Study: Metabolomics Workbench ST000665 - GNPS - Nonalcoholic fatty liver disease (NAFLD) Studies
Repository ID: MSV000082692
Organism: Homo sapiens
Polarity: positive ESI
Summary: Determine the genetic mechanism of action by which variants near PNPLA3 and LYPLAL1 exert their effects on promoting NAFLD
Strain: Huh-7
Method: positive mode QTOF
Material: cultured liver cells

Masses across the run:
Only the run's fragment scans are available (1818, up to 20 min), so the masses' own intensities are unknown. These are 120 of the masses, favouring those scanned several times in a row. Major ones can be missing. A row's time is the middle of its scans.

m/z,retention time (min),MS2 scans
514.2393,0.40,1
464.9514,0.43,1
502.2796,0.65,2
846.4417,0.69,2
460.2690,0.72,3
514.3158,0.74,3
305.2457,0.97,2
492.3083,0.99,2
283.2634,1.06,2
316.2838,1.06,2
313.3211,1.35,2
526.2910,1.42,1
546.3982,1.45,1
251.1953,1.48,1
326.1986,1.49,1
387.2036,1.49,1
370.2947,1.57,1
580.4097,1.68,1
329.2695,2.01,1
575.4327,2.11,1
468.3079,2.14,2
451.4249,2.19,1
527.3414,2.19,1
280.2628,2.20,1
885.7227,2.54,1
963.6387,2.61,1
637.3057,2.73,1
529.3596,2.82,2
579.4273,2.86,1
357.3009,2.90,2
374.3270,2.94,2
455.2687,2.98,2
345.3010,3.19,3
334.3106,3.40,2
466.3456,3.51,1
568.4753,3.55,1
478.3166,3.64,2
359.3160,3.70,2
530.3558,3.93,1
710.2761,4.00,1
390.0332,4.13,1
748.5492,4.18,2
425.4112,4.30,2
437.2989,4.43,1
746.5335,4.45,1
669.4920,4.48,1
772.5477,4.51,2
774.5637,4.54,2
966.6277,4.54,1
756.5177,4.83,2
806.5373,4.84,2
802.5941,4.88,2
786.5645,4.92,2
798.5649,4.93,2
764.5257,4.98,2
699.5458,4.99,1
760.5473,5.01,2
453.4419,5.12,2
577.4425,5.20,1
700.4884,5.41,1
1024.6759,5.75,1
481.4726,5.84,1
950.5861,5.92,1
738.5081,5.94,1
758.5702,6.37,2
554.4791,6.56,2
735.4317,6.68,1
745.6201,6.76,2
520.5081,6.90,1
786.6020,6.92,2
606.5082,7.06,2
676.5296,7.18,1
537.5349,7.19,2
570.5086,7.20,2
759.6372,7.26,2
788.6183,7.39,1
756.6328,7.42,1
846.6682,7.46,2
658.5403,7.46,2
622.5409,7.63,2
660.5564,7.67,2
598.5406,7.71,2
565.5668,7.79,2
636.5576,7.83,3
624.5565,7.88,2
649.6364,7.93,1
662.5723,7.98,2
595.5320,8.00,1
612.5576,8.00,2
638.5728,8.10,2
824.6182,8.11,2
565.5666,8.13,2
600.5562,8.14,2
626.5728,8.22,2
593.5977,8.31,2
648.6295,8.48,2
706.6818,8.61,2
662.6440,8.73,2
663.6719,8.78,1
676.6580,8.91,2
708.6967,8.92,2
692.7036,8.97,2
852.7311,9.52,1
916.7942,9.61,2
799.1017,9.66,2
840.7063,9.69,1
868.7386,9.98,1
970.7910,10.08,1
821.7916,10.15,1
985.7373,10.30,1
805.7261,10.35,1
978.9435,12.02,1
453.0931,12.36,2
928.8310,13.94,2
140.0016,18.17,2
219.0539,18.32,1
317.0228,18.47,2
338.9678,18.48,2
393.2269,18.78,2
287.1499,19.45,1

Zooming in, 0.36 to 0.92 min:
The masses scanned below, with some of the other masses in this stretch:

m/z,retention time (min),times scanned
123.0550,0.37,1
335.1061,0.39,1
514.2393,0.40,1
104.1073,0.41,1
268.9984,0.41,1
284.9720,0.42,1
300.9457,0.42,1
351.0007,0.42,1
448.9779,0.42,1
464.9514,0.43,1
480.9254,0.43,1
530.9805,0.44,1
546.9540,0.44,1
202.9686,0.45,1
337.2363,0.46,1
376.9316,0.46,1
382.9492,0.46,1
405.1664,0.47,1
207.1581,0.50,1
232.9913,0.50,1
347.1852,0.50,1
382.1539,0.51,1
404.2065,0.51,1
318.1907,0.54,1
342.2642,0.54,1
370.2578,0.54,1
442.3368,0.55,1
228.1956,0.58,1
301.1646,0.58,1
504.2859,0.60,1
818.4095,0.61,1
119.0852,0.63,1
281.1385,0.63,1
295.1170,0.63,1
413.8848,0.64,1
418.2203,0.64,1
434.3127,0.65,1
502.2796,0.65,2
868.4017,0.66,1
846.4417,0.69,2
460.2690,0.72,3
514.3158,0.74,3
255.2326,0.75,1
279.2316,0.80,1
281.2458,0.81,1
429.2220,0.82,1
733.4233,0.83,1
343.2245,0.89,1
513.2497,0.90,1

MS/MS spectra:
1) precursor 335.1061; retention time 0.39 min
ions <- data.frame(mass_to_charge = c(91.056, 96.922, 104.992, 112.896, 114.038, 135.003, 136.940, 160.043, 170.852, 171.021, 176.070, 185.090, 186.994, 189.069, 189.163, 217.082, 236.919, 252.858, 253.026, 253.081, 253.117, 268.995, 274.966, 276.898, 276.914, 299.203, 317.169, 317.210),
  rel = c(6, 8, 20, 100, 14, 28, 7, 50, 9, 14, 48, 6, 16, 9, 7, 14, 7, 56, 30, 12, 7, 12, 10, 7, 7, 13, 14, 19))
Ion formula C16H19N2O4S+; adduct and structure open.

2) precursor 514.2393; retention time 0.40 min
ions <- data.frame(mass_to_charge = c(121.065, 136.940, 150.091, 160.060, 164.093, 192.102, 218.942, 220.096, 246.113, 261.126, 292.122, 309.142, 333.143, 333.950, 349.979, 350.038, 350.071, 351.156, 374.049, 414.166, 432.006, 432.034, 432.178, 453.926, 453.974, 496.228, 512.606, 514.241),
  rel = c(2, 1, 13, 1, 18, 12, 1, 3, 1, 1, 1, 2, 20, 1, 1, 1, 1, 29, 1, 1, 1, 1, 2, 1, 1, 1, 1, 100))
Likely N-Acetylpuromycin, COc1ccc(CC(NC(C)=O)C(=O)NC2C(CO)OC(n3cnc4c(N(C)C)ncnc43)C2O)cc1 (C24H31N7O6, [M+H]+). Likely class: Purine nucleosides.
Ranked candidates for C24H31N7O6 [M+H]+:
- N-Acetylpuromycin, COc1ccc(CC(NC(C)=O)C(=O)NC2C(CO)OC(n3cnc4c(N(C)C)ncnc43)C2O)cc1 76%
- not listed 24%
Annotated peaks:
- 121.065 C8H9O+ methoxybenzyl
- 150.091 C9H12NO+
- 192.102 C11H14NO2+ (*C(Cc1ccc(OC)cc1)NC(C)=O)
- 220.096 C8H10N7O+
- 246.113 C14H16NO3+
- 432.178 C22H22N7O3+
- 514.241 precursor

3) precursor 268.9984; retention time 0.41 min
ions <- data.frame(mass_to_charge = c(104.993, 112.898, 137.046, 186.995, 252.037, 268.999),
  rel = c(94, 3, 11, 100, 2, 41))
Reads as salt cluster ion (C6H9O6Na4+).

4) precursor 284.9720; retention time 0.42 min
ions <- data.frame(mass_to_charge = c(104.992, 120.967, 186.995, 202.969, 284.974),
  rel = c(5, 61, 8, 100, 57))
Reads as inorganic or metal-containing ion.

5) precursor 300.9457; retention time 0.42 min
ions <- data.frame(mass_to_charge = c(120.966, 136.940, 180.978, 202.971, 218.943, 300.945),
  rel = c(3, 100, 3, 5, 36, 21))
Reads as inorganic or metal-containing ion.

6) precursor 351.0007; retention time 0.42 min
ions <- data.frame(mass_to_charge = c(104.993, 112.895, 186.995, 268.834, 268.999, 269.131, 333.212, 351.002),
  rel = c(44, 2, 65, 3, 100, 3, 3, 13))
Reads as salt cluster ion (C8H12O8Na5+).

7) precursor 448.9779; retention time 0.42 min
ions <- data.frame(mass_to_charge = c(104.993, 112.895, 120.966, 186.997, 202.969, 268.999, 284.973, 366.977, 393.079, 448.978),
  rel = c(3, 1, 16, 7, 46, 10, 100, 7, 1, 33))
Reads as inorganic or metal-containing ion.

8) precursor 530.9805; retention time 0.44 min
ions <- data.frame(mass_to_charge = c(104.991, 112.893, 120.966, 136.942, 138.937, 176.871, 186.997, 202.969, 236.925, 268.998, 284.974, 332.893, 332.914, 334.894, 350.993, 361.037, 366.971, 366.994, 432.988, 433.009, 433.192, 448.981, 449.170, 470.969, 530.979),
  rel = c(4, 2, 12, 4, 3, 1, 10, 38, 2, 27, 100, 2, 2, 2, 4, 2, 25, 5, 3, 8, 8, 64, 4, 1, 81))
Reads as inorganic or metal-containing ion.

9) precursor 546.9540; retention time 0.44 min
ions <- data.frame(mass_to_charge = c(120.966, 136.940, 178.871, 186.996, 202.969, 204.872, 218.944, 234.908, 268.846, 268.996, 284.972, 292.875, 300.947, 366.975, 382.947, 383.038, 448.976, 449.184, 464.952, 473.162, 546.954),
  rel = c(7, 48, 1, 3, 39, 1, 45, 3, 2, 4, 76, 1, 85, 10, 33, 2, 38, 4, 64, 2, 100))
Reads as inorganic or metal-containing ion.

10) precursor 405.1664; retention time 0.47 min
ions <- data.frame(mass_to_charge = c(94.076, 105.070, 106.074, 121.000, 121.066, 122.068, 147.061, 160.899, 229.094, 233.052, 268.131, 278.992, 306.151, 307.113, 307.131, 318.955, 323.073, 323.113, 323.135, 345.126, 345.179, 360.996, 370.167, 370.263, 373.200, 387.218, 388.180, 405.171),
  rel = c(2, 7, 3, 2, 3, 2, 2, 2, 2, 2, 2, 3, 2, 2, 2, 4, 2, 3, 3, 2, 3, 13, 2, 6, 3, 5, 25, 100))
Fragments with one fitting formula: 121.066 C8H9O+, 105.070 C8H9+.

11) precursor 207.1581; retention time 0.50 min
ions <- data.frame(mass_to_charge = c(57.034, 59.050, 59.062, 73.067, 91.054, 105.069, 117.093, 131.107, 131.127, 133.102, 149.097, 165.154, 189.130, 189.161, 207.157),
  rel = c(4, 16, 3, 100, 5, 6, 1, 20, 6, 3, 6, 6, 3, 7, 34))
Tentative composition C10H23O4+. This scan alone may not settle the call. Much of the strong signal is not assigned to this ion.

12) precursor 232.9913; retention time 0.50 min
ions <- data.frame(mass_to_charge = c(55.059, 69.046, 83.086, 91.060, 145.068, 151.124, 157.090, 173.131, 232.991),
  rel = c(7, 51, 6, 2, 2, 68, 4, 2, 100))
Unknown.

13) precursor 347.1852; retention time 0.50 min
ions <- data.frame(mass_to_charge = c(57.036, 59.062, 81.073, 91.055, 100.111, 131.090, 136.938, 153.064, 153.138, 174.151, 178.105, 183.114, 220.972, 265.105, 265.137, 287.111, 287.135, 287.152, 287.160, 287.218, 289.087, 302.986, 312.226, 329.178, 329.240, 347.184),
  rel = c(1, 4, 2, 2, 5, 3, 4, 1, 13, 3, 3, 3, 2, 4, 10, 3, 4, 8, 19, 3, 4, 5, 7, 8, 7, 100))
Tentative composition C20H27O5+.

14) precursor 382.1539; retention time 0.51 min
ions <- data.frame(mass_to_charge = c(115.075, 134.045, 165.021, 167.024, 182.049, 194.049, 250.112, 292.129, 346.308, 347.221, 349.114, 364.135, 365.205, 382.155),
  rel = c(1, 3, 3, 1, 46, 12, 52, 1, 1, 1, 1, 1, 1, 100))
Likely CSc1nc(NCC=C(C)C)c2ncn(C3OC(CO)C(O)C3O)c2n1 (C16H23N5O4S, [M+H]+).
Ranked candidates for C16H23N5O4S [M+H]+:
- CSc1nc(NCC=C(C)C)c2ncn(C3OC(CO)C(O)C3O)c2n1 78%
- not listed 22%
Annotated peaks:
- 134.045 C4H8NO4+
- 182.049 C5H12NO4S+
- 382.155 precursor

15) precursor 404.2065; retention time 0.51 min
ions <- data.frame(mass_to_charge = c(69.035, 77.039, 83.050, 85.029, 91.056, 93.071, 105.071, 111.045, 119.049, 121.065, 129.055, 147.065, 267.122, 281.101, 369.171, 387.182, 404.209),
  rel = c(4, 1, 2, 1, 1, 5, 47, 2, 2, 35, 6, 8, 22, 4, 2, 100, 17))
Likely formula C22H26O6 ([M+NH4]+, ion C22H30NO6+).
Ranked candidates for C22H26O6 [M+NH4]+:
- Cc1ccc(C2OC3COC(c4ccc(C)cc4)OC3C(C(O)CO)O2)cc1 47%
- Cc1cccc(C2OC3COC(c4cccc(C)c4)OC3C(C(O)CO)O2)c1 6%
- Cc1ccccc1C1OC2COC(c3ccccc3C)OC2C(C(O)CO)O1 5%
- Cc1ccc(C2OCC(C3OC(c4ccc(C)cc4)OC3C(O)CO)O2)cc1 4%
- not listed 38%
Annotated peaks:
- 93.071 C7H9+
- 105.071 C8H9+
- 121.065 C8H9O+
- 129.055 C6H9O3+
- 147.065 C6H11O4+
- 267.122 C14H19O5+ (loss of C8H11NO)
- 387.182 C22H27O6+ (loss of NH3)
- 404.209 precursor

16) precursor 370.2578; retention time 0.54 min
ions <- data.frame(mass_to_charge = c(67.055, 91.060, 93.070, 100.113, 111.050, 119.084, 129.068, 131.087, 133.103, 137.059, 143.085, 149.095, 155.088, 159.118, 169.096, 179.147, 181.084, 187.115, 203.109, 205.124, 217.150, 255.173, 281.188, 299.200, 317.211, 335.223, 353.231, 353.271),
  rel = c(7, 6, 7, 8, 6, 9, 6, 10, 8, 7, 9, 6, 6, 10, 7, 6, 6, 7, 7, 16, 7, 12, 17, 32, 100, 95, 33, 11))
Tentative formulas, best first: C20H36NO5+, score 0.67. If C20H36NO5+: fragments: 353.231 C20H33O5+, 335.223 C20H31O4+, 317.211 C20H29O3+, 299.200 C20H27O2+, 159.118 C12H15+, 143.085 C11H11+, 133.103 C10H13+, 93.070 C7H9+, 67.055 C5H7+. Mass differences fit NH3 to 353.231, H2O + NH3 to 335.223.

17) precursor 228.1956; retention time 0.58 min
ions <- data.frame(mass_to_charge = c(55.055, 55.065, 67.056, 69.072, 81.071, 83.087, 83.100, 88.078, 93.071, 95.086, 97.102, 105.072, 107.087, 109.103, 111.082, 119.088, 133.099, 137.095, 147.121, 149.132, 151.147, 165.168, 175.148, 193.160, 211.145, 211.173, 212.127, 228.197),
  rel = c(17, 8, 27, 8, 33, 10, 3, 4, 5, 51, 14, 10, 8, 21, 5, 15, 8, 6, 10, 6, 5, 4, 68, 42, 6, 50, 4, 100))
Ion formula C13H26NO2+; adduct and structure open. Likely class: Fatty Acyls.
Annotated peaks:
- 55.055 C4H7+ (loss of C9H19NO2)
- 81.071 C6H9+ (loss of C7H17NO2)
- 93.071 C7H9+
- 95.086 C7H11+ (loss of C6H15NO2)
- 97.102 C7H13+ (loss of C6H13NO2)
- 107.087 C8H11+
- 111.082 C7H11O+ (loss of C6H15NO)
- 149.132 C11H17+
- 175.148 C13H19+ (loss of 2 H2O + NH3)
- 193.160 C13H21O+ (loss of H2O + NH3)
- 228.197 precursor

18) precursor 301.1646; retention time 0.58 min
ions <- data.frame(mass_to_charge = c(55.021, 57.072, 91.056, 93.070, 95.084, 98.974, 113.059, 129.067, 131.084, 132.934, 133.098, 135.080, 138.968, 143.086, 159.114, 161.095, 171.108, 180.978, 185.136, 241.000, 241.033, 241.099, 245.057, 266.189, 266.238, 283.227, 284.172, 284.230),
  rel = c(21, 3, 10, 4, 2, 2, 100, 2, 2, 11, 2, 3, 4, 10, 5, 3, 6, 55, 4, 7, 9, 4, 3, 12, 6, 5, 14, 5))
Tentative composition C15H25O6+.

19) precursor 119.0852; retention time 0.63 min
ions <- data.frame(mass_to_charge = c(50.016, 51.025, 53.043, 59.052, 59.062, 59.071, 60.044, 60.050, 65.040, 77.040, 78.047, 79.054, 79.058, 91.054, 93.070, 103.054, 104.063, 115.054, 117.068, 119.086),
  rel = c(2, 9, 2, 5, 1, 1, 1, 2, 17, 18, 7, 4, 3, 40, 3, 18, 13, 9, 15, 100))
Ion formula C9H11+; adduct and structure open. Likely class: Benzene and substituted derivatives.
Annotated peaks:
- 65.040 C5H5+ (loss of C4H6)
- 78.047 C6H6+•
- 79.054 C6H7+ (loss of C3H4)
- 91.054 C7H7+ (loss of C2H4)
- 93.070 C7H9+ (loss of C2H2)
- 103.054 C8H7+ (loss of CH4)
- 104.063 C8H8+•
- 119.086 precursor

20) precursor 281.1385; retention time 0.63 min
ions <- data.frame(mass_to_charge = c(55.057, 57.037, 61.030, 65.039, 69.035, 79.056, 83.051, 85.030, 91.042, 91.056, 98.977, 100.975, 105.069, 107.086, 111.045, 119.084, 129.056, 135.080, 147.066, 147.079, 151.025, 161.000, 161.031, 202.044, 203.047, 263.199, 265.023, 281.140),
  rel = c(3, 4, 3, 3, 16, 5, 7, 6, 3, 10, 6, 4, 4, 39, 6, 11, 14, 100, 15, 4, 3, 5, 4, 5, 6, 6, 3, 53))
Tentative composition C15H21O5+. This spectrum alone may not be enough to confirm it.
Annotated peaks:
- 107.086 C8H11+ (loss of C7H10O5)
- 111.045 C6H7O2+ (loss of C9H14O3)
- 129.056 C6H9O3+ (loss of C9H12O2)
- 135.080 C9H11O+ (loss of C6H10O4)
- 147.066 C6H11O4+ (loss of C9H10O)
- 281.140 precursor

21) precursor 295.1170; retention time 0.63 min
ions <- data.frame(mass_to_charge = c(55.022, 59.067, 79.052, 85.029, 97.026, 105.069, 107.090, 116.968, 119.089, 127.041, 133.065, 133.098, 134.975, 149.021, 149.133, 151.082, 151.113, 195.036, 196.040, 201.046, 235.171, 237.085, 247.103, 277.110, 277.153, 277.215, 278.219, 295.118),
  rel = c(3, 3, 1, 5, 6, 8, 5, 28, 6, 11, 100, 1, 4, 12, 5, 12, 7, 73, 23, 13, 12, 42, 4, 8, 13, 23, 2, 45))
Mass differences fit C6H10O5 to 133.065. Fragments with one fitting formula: 151.113 C10H15O+.

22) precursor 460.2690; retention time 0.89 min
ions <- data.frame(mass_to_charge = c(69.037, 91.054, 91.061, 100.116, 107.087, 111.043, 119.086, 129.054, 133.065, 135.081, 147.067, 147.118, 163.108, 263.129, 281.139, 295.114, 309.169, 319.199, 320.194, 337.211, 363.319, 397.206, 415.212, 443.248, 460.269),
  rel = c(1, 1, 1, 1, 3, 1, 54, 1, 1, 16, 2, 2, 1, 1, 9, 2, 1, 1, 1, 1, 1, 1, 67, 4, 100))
Tentative composition C26H38NO6+.
Annotated peaks:
- 107.087 C8H11+
- 119.086 C9H11+
- 135.081 C9H11O+
- 281.139 C15H21O5+ (loss of C11H17NO)
- 415.212 C24H31O6+ (loss of C2H7N)
- 460.269 precursor

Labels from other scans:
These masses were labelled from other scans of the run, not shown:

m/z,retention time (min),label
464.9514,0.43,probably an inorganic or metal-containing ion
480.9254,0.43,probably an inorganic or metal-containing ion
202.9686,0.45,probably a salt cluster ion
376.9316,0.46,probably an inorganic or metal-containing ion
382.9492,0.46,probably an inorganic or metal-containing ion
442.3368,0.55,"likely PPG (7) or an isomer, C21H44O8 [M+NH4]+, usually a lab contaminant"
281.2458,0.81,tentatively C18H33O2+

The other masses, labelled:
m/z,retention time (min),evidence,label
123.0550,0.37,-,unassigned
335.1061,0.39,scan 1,probably C16H19N2O4S+
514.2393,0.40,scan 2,"likely N-Acetylpuromycin, C24H31N7O6 [M+H]+"
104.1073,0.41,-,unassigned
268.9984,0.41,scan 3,probably a salt cluster ion
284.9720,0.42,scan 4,probably an inorganic or metal-containing ion
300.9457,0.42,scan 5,probably an inorganic or metal-containing ion
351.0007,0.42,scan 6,probably a salt cluster ion
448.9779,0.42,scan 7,probably an inorganic or metal-containing ion
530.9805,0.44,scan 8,probably an inorganic or metal-containing ion
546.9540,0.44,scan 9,probably an inorganic or metal-containing ion
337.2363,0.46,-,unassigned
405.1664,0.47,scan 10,unassigned
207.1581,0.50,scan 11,tentatively C10H23O4+ (the spectrum may be mixed)
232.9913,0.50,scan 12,unassigned
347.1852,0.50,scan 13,tentatively C20H27O5+
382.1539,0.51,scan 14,"likely CSc1nc(NCC=C(C)C)c2ncn(C3OC(CO)C(O)C3O)c2n1, C16H23N5O4S [M+H]+"
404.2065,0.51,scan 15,probably C22H26O6 [M+NH4]+
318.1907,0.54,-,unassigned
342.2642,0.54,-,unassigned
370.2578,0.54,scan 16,unassigned
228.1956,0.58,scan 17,C13H26NO2+
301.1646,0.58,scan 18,tentatively C15H25O6+
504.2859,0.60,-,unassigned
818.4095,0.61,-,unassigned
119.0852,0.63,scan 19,C9H11+
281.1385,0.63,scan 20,tentatively C15H21O5+
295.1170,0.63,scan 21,unassigned
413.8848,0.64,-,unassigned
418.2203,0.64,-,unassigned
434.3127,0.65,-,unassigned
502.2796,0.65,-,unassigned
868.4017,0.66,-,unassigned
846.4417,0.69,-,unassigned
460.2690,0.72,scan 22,tentatively C26H38NO6+
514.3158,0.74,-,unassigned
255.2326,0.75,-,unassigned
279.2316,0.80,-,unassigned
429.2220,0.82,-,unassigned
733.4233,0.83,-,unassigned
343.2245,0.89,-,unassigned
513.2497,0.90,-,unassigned